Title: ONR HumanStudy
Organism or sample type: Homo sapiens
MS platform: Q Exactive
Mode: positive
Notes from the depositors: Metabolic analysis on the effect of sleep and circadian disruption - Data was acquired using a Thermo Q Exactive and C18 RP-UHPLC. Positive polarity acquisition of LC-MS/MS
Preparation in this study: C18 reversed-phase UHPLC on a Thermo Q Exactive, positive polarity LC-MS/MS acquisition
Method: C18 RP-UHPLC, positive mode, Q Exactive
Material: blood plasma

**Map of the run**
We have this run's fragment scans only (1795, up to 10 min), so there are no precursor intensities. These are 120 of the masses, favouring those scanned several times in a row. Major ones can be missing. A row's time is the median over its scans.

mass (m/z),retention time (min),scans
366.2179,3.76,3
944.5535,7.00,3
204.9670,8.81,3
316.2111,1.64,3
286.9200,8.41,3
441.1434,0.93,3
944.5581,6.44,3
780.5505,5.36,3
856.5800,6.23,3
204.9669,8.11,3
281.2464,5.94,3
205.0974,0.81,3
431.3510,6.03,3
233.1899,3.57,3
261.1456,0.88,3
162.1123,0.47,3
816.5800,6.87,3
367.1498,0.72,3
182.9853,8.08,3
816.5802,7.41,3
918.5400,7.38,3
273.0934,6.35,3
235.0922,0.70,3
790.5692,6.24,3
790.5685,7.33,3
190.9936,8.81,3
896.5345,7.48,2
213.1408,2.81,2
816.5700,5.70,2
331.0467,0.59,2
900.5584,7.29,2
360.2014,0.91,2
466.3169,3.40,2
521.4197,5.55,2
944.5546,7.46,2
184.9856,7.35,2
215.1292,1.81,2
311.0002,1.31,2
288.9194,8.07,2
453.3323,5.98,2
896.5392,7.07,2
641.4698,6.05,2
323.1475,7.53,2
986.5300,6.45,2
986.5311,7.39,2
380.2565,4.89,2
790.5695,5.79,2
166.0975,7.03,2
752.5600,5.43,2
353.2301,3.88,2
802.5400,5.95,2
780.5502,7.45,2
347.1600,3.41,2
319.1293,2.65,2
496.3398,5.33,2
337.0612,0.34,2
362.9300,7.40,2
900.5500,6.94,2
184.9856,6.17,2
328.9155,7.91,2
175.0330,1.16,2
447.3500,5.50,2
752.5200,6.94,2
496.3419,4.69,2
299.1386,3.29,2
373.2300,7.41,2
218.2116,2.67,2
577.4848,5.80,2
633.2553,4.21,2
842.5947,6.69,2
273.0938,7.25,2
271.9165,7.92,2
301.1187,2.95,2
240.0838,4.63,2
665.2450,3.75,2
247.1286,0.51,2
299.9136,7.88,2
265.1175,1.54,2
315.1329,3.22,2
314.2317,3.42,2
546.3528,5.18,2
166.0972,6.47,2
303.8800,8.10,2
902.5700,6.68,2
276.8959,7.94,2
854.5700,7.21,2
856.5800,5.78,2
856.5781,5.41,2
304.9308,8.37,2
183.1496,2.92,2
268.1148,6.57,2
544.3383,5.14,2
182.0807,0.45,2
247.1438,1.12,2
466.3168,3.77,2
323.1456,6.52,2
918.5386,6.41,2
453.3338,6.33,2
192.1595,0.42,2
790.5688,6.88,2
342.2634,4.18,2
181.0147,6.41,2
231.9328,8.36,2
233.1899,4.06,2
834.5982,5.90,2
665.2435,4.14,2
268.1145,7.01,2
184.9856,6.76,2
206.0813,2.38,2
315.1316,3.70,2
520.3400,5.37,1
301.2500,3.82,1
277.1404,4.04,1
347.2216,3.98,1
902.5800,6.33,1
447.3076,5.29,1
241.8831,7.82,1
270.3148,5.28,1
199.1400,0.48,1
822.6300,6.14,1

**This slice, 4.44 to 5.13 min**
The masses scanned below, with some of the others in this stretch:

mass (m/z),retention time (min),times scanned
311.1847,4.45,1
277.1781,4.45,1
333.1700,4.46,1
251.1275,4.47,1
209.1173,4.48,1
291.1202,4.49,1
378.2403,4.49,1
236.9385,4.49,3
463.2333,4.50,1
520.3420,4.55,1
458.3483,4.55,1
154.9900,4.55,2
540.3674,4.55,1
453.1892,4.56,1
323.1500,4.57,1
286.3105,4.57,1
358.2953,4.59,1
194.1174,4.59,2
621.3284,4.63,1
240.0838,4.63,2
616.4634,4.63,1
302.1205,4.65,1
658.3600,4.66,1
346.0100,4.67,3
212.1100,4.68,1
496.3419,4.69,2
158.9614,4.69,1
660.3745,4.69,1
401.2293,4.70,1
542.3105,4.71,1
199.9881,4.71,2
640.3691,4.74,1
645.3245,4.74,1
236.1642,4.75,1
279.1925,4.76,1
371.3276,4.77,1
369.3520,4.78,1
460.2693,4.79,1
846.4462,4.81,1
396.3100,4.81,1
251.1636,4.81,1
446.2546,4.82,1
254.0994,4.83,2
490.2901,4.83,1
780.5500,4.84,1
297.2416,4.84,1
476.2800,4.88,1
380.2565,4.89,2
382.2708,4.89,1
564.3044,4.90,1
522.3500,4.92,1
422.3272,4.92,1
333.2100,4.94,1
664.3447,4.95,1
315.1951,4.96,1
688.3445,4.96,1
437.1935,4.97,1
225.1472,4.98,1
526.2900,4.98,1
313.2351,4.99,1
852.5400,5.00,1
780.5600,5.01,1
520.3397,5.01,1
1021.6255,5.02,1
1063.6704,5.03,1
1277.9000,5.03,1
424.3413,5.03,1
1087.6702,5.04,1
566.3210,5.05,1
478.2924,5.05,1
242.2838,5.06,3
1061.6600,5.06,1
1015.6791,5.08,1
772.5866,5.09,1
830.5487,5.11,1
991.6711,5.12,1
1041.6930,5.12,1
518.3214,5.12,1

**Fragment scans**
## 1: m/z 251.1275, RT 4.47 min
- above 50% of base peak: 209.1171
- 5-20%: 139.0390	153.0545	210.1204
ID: Ion formula C14H19O4+; adduct and structure open.
Annotated peaks: 209.1171 = C12H17O3+ (C2H2O lost); 153.0545 = C8H9O3+ (C6H10O lost); 139.0390 = C7H7O3+ (C7H12O lost)
Possible structures (probability): CCCCCc1oc(CCC(=O)O)c(C(=O)O)c1C as [M+H-H2O]+, p=0.12; (7-methoxy-2,2-dimethyl-3,4-dihydrochromen-6-yl) acetate, COc1cc2c(cc1OC(C)=O)CCC(C)(C)O2 as [M+H]+, p=0.10; not listed, p=0.78

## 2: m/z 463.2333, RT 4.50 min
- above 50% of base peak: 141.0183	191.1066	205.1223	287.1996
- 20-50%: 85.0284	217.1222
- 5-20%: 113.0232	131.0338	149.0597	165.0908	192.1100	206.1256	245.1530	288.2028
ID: Ion formula C25H35O8+; adduct and structure open.
Annotated peaks: 287.1996 = C19H27O2+ (C6H8O6 lost); 245.1530 = C16H21O2+; 217.1222 = C14H17O2+; 205.1223 = C13H17O2+; 191.1066 = C12H15O2+; 165.0908 = C10H13O2+; 149.0597 = C9H9O2+; 141.0183 = C6H5O4+; 131.0338 = C5H7O4+; 113.0232 = C5H5O3+; 85.0284 = C4H5O2+

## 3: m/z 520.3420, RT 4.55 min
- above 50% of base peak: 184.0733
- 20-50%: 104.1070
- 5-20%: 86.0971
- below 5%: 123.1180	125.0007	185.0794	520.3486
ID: Lipid: LPC 18:2 (C26H50NO7P, [M+H]+). The chain is known only by its carbons and double bonds.
Annotated peaks: 184.0733 = C5H15NO4P+; 104.1070 = C5H14NO+; 86.0971 = C5H12N+

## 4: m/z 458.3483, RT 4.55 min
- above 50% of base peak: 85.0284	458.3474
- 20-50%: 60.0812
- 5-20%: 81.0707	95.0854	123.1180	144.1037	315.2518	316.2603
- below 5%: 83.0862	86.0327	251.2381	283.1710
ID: Level 3: CAR 18:1;O2 | C25H47NO6 | [M+H]+. Only the carbons, unsaturation and extra oxygens of the chain are known.
Annotated peaks: 458.3474 = precursor; 315.2518 = C18H35O4+ (C7H13NO2 lost); 95.0854 = C7H11+; 85.0284 = C4H5O2+; 83.0862 = C6H11+; 81.0707 = C6H9+; 60.0812 = C3H10N+

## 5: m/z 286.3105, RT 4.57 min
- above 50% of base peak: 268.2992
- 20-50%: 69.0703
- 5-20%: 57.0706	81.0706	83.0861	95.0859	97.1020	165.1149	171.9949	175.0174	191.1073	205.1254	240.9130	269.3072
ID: Likely formula C18H39NO ([M+H]+, ion C18H40NO+).
Annotated peaks: 268.2992 = C18H38N+ (H2O lost); 97.1020 = C7H13+; 95.0859 = C7H11+; 83.0861 = C6H11+; 81.0706 = C6H9+; 69.0703 = C5H9+; 57.0706 = C4H9+

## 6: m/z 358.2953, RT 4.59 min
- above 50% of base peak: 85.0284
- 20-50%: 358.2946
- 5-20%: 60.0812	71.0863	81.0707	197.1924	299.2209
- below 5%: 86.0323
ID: acylcarnitine; CAR 13:0; C20H39NO4; [M+H]+. The spectrum gives chain length, not branching or attachment site.
Annotated peaks: 358.2946 = precursor; 299.2209 = C17H31O4+ (C3H9N lost); 85.0284 = C4H5O2+; 81.0707 = C6H9+; 71.0863 = C5H11+; 60.0812 = C3H10N+

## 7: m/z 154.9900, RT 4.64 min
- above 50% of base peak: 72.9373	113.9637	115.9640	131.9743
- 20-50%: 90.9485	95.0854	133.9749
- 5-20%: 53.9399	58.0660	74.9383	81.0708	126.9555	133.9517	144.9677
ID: Likely inorganic or metal-containing ion.

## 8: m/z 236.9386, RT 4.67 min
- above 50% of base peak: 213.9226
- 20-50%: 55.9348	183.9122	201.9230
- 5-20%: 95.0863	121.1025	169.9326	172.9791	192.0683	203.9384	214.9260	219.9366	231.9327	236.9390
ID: Likely inorganic or metal-containing ion.

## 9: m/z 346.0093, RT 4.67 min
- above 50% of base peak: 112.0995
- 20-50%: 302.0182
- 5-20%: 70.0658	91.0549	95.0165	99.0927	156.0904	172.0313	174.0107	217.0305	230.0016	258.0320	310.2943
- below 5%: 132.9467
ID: Neutral losses: CO2 to 302.0182. By mass alone: 99.0927 C5H11N2+, 91.0549 C7H7+, 70.0658 C4H8N+. Possible markers: 70.0658 (proline immonium).

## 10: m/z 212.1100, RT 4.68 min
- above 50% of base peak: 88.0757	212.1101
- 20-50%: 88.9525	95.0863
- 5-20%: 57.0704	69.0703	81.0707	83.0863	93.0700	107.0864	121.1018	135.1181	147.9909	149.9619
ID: By mass alone: 121.1018 C9H13+, 107.0864 C8H11+, 95.0863 C7H11+, 93.0700 C7H9+, 88.0757 C4H10NO+, 83.0863 C6H11+, 81.0707 C6H9+, 69.0703 C5H9+, 57.0704 C4H9+.

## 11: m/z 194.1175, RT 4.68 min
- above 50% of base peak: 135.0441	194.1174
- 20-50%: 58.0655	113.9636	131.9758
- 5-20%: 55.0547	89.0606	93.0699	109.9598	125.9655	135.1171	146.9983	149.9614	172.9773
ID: Likely formula C11H15NO2 ([M+H]+, ion C11H16NO2+).

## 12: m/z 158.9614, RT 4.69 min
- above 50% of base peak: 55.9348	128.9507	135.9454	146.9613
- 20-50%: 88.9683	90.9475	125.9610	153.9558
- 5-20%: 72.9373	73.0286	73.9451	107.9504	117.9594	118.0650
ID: Likely salt cluster ion.

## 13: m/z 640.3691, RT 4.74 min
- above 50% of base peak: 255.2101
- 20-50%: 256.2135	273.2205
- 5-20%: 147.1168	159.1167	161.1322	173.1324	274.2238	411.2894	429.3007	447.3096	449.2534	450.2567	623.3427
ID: Likely formula C33H50O11 ([M+NH4]+, ion C33H54NO11+). Likely class: Steroids and steroid derivatives.
Annotated peaks: 623.3427 = C33H51O11+ (NH3 lost); 449.2534 = C25H37O7+ (C8H17NO4 lost); 447.3096 = C27H43O5+ (C6H11NO6 lost); 429.3007 = C27H41O4+; 411.2894 = C27H39O3+; 273.2205 = C19H29O+; 255.2101 = C19H27+; 173.1324 = C13H17+; 161.1322 = C12H17+; 159.1167 = C12H15+; 147.1168 = C11H15+

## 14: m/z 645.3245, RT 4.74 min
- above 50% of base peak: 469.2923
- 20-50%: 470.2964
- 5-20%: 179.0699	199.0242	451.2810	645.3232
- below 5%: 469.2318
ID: Appears at about the same time as scan 13, and together they fit one molecule, C33H50O11, as [M+NH4]+ there and [M+Na]+ here. The ion is then C33H50NaO11+.
Annotated peaks: 645.3232 = precursor; 469.2923 = C27H42NaO5+ (C6H8O6 lost); 451.2810 = C27H40NaO4+ (C6H10O7 lost); 199.0242 = C8H7O6+; 179.0699 = C10H11O3+

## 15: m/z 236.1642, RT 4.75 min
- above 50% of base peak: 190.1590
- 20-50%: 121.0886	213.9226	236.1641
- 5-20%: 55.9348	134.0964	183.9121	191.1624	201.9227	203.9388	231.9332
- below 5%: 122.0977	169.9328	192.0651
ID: Likely formula C14H21NO2 ([M+H]+, ion C14H22NO2+). Likely class: Carboxylic acids and derivatives.
Annotated peaks: 236.1641 = precursor; 190.1590 = C13H20N+ (CH2O2 lost); 134.0964 = C9H12N+ (C5H10O2 lost); 121.0886 = C8H11N+•
Possible structures for C14H21NO2 [M+H]+ (probability): 2-(2,6-dimethylanilino)-4-methylpentanoic acid, Cc1cccc(C)c1NC(CC(C)C)C(=O)O, p=0.18; 2-(3,5-dimethylanilino)-4-methylpentanoic acid, Cc1cc(C)cc(NC(CC(C)C)C(=O)O)c1, p=0.14; not listed, p=0.68

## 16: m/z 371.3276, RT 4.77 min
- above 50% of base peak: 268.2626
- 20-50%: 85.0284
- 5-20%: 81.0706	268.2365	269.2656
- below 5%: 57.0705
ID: Level 3: C21H43N2O3 | [M]+ | Myristamidopropyl betaine or isomer | CCCCCCCCCCCCCC(=O)NCCC[N+](C)(C)CC(=O)O The spectrum does not place double bonds or branches.
Annotated peaks: 268.2626 = C17H34NO+ (C4H9NO2 lost); 81.0706 = C6H9+; 57.0705 = C4H9+

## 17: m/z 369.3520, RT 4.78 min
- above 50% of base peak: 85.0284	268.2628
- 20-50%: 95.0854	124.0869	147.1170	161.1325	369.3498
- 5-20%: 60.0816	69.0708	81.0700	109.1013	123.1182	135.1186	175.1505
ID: Ion formula C27H45+; adduct and structure open. This scan alone may not settle the call. Some main peaks are unassigned, so the spectrum may be mixed.

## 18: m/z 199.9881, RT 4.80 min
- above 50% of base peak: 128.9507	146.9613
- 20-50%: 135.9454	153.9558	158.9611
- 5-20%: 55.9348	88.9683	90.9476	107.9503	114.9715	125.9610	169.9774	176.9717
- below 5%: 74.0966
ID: Likely inorganic or metal-containing ion.

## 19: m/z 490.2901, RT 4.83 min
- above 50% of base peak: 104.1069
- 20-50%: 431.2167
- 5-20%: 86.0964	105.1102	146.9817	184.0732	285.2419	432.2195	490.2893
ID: Lipid LPC 14:0 (C22H46NO7P, [M+Na]+), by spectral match. Belongs to lysophosphatidylcholine.
Annotated peaks: 490.2893 = precursor; 431.2167 = C19H37NaO7P+ (C3H9N lost); 285.2419 = C17H33O3+; 146.9817 = C2H5NaO4P+; 104.1069 = C5H14NO+; 86.0964 = C5H12N+

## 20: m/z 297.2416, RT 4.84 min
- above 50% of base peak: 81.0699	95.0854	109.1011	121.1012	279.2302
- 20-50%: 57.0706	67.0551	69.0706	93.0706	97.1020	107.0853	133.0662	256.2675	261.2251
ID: Ion formula C18H33O3+; adduct and structure open.
Annotated peaks: 279.2302 = C18H31O2+ (H2O lost); 121.1012 = C9H13+ (C9H20O3 lost); 109.1011 = C8H13+ (C10H20O3 lost); 107.0853 = C8H11+ (C10H22O3 lost); 97.1020 = C7H13+; 95.0854 = C7H11+; 93.0706 = C7H9+; 81.0699 = C6H9+; 69.0706 = C5H9+; 67.0551 = C5H7+; 57.0706 = C4H9+

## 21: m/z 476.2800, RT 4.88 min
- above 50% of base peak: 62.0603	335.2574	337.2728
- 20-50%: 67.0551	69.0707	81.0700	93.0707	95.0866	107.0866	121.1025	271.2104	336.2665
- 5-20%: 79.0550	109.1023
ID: Ion formula C23H43NO7P+; adduct and structure open. Likely class: Glycerophospholipids.
Annotated peaks: 337.2728 = C21H37O3+ (C2H6NO4P lost); 336.2665 = C17H39NO3P+ (C6H4O4 lost); 335.2574 = C21H35O3+ (C2H8NO4P lost); 93.0707 = C7H9+; 81.0700 = C6H9+; 79.0550 = C6H7+; 69.0707 = C5H9+; 67.0551 = C5H7+; 62.0603 = C2H8NO+

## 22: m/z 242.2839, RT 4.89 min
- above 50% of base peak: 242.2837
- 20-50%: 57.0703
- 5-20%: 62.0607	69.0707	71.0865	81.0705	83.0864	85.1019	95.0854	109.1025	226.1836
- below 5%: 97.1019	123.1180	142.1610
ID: Ion formula C16H36N+; adduct and structure open. Likely class: Organonitrogen compounds.
Annotated peaks: 242.2837 = precursor; 97.1019 = C7H13+; 85.1019 = C6H13+ (C10H23N lost); 83.0864 = C6H11+; 71.0865 = C5H11+ (C11H25N lost); 69.0707 = C5H9+; 57.0703 = C4H9+ (C12H27N lost)

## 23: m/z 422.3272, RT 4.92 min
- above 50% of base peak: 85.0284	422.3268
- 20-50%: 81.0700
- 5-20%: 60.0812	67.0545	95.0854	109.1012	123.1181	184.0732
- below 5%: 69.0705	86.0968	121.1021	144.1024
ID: Ion formula C25H44NO4+; adduct and structure open. Likely class: Fatty Acyls.
Annotated peaks: 422.3268 = precursor; 144.1024 = C7H14NO2+; 109.1012 = C8H13+; 95.0854 = C7H11+; 86.0968 = C5H12N+; 85.0284 = C4H5O2+; 81.0700 = C6H9+; 67.0545 = C5H7+; 60.0812 = C3H10N+

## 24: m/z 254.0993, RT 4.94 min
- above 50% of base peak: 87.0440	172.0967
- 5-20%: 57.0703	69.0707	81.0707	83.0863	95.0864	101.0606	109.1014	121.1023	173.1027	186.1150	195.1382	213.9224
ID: Tentatively 2-[acetyl(2-acetyloxyethyl)amino]ethyl acetate, CC(=O)OCCN(CCOC(C)=O)C(C)=O (C10H17NO5, [M+Na]+). Likely class: Carboxylic acids and derivatives.
Annotated peaks: 172.0967 = C8H14NO3+ (C2H3NaO2 lost); 109.1014 = C8H13+ (C2H4NNaO5 lost); 101.0606 = C5H9O2+ (C5H8NNaO3 lost); 95.0864 = C7H11+ (C3H6NNaO5 lost); 87.0440 = C4H7O2+ (C6H10NNaO3 lost); 83.0863 = C6H11+ (C4H6NNaO5 lost); 81.0707 = C6H9+ (C4H8NNaO5 lost); 69.0707 = C5H9+ (C5H8NNaO5 lost); 57.0703 = C4H9+ (C6H8NNaO5 lost)
Possible structures for C10H17NO5 [M+Na]+ (probability): 2-[acetyl(2-acetyloxyethyl)amino]ethyl acetate, CC(=O)OCCN(CCOC(C)=O)C(C)=O, p=0.64; not listed, p=0.36

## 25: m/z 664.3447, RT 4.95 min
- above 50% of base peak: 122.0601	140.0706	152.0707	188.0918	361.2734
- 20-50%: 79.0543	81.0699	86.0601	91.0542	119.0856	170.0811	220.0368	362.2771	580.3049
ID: Likely formula C31H54NO12P ([M+H]+, ion C31H55NO12P+).
Annotated peaks: 580.3049 = C30H47NO8P+; 361.2734 = C23H37O3+; 220.0368 = C7H11NO5P+; 188.0918 = C8H14NO4+; 170.0811 = C8H12NO3+; 152.0707 = C8H10NO2+; 140.0706 = C7H10NO2+; 122.0601 = C7H8NO+; 119.0856 = C9H11+; 91.0542 = C7H7+; 86.0601 = C4H8NO+; 81.0699 = C6H9+; 79.0543 = C6H7+
Possible structures for C31H54NO12P [M+H]+ (probability): CCCCCC=CCC=CCC=CCC=CCCCC(=O)OC(CO)COP(=O)(O)OCCNCC1(O)OCC(O)C(O)C1O (in silico), p=0.14; CCCCCC=CCC=CCC=CCC=CCCCC(=O)OCC(O)COP(=O)(O)OCCNCC1(O)OCC(O)C(O)C1O (in silico), p=0.08; not listed, p=0.78

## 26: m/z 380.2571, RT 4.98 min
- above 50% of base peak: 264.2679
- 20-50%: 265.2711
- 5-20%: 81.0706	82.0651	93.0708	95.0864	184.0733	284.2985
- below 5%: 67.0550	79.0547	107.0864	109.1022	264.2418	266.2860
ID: Best ion formula, uncertain: C18H39NO5P+. This scan alone may not settle the call.

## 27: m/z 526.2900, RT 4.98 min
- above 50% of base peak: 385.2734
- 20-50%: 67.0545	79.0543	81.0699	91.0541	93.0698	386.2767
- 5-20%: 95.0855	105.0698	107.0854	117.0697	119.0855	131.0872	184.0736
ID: Ion formula C27H45NO7P+; adduct and structure open. Likely class: Glycerophospholipids.
Annotated peaks: 385.2734 = C25H37O3+ (C2H8NO4P lost); 184.0736 = C5H15NO4P+; 119.0855 = C9H11+; 117.0697 = C9H9+; 107.0854 = C8H11+; 105.0698 = C8H9+; 95.0855 = C7H11+; 93.0698 = C7H9+; 91.0541 = C7H7+; 81.0699 = C6H9+; 79.0543 = C6H7+; 67.0545 = C5H7+

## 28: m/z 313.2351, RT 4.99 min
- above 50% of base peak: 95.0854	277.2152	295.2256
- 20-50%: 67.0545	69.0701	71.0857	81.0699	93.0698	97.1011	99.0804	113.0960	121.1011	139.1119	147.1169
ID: Ion formula C18H33O4+; adduct and structure open.
Annotated peaks: 295.2256 = C18H31O3+ (H2O lost); 277.2152 = C18H29O2+ (2 H2O lost); 147.1169 = C11H15+; 139.1119 = C9H15O+ (C9H18O3 lost); 121.1011 = C9H13+ (C9H20O4 lost); 113.0960 = C7H13O+; 99.0804 = C6H11O+; 97.1011 = C7H13+; 95.0854 = C7H11+; 93.0698 = C7H9+; 81.0699 = C6H9+; 71.0857 = C5H11+; 69.0701 = C5H9+; 67.0545 = C5H7+

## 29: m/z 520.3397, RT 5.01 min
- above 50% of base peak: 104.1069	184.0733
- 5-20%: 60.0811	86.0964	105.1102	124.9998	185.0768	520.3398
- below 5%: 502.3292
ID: [M+H]+ of LPC 18:2, C26H50NO7P (rule-based lipid annotation). The chain is known only by its carbons and double bonds.
Annotated peaks: 520.3398 = precursor; 502.3292 = C26H49NO6P+ (H2O lost); 184.0733 = C5H15NO4P+; 124.9998 = C2H6O4P+; 104.1069 = C5H14NO+; 86.0964 = C5H12N+; 60.0811 = C3H10N+

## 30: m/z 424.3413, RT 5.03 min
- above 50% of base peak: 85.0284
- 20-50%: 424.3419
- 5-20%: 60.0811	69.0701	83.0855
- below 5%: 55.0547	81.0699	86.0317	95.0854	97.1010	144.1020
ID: Ion formula C25H46NO4+; adduct and structure open. Likely class: Fatty Acyls.
Annotated peaks: 424.3419 = precursor; 85.0284 = C4H5O2+; 83.0855 = C6H11+; 69.0701 = C5H9+; 60.0811 = C3H10N+

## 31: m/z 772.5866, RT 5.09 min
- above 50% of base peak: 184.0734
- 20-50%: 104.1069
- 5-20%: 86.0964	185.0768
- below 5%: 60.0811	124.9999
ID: Ion formula C43H83NO8P+; adduct and structure open. Likely class: Glycerophospholipids.
Annotated peaks: 184.0734 = C5H15NO4P+; 124.9999 = C2H6O4P+; 104.1069 = C5H14NO+; 86.0964 = C5H12N+

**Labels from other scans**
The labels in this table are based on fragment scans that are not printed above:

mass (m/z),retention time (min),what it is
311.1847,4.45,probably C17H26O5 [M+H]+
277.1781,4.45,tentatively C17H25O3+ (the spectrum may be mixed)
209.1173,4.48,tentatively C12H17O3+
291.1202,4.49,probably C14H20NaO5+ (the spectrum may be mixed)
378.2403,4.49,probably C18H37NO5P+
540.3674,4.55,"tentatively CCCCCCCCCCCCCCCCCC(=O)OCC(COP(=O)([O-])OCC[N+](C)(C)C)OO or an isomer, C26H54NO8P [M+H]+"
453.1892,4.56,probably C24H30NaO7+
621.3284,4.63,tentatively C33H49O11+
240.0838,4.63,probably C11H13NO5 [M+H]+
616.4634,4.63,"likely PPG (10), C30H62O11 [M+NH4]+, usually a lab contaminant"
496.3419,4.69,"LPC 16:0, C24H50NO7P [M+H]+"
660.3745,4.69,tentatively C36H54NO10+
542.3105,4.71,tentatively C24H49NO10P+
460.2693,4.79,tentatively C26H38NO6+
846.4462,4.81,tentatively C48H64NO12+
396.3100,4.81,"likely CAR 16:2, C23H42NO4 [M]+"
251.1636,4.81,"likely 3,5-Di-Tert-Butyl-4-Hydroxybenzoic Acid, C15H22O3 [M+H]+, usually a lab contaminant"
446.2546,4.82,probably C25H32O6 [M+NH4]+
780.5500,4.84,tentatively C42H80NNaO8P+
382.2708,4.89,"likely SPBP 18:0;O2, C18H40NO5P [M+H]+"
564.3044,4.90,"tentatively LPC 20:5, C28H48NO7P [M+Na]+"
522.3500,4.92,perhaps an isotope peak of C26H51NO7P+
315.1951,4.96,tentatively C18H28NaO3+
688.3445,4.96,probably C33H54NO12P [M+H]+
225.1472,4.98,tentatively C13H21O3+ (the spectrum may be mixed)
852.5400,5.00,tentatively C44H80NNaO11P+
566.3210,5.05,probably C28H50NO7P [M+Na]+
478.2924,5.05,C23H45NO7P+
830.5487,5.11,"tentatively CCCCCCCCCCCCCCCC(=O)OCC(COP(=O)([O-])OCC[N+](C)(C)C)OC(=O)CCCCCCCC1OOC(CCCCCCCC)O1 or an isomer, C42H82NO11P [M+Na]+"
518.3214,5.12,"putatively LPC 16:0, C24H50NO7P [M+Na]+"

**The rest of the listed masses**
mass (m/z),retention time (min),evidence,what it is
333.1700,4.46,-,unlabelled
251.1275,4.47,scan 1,C14H19O4+
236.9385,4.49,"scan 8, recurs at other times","probably an inorganic or metal-containing ion (perhaps background, or a peak's tail)"
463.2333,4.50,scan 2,C25H35O8+
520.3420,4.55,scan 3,"LPC 18:2, C26H50NO7P [M+H]+"
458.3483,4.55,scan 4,"CAR 18:1;O2, C25H47NO6 [M+H]+"
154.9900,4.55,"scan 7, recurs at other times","probably an inorganic or metal-containing ion (perhaps background, or a peak's tail)"
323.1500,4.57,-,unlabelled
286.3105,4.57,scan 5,probably C18H39NO [M+H]+
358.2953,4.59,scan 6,"CAR 13:0, C20H39NO4 [M+H]+"
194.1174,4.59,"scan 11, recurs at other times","probably C11H15NO2 [M+H]+ (perhaps background, or a peak's tail)"
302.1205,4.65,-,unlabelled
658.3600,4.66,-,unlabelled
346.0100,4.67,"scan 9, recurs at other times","unlabelled (perhaps background, or a peak's tail)"
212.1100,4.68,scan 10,unlabelled
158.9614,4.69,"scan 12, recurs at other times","probably a salt cluster ion (perhaps background, or a peak's tail)"
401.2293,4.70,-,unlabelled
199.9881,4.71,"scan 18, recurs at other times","probably an inorganic or metal-containing ion (perhaps background, or a peak's tail)"
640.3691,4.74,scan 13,probably C33H50O11 [M+NH4]+
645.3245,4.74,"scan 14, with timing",probably [M+Na]+ of the molecule that gives 640.3691 (C33H50O11)
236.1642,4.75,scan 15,probably C14H21NO2 [M+H]+
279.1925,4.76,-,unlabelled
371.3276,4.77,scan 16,"tentatively Myristamidopropyl betaine or an isomer, C21H43N2O3 [M]+, usually a lab contaminant"
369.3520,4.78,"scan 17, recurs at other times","probably C27H45+ (the spectrum may be mixed) (perhaps background, or a peak's tail)"
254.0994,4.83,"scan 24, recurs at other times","tentatively 2-[acetyl(2-acetyloxyethyl)amino]ethyl acetate, C10H17NO5 [M+Na]+, usually a lab contaminant (perhaps background, or a peak's tail)"
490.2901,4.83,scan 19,"putatively LPC 14:0, C22H46NO7P [M+Na]+"
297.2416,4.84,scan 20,C18H33O3+
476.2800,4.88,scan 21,C23H43NO7P+
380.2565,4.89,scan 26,tentatively C18H39NO5P+
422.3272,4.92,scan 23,C25H44NO4+
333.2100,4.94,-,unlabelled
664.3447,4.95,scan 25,probably C31H54NO12P [M+H]+
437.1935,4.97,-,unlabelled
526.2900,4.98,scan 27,C27H45NO7P+
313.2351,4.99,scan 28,C18H33O4+
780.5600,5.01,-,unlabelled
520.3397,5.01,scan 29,"LPC 18:2, C26H50NO7P [M+H]+"
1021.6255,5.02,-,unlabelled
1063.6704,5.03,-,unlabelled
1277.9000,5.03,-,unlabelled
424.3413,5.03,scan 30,C25H46NO4+
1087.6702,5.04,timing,probably [2M+H]+ of the molecule that gives 566.3210 (C28H50NO7P)
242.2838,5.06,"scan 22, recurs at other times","C16H36N+ (perhaps background, or a peak's tail)"
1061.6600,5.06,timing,probably [2M+Na]+ of the molecule that gives 520.3397 (LPC 18:2)
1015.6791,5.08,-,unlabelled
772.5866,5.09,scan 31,C43H83NO8P+
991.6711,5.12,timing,probably [2M+H]+ of the molecule that gives 518.3214 (putatively LPC 16:0)
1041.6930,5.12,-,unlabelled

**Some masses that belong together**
- At 4.74 min, 2 masses probably come from one molecule, C33H50O11: 640.3691 [M+NH4]+ and 645.3245 [M+Na]+.
- At 5.01 min, 2 masses probably come from one molecule, LPC 18:2 (C26H50NO7P): 520.3397 [M+H]+ and 1061.6600 [2M+Na]+.
- At 5.05 min, 2 masses probably come from one molecule, C28H50NO7P: 566.3210 [M+Na]+ and 1087.6702 [2M+H]+.
- At 5.12 min, 2 masses probably come from one molecule, putatively LPC 16:0 (C24H50NO7P): 518.3214 [M+Na]+ and 991.6711 [2M+H]+.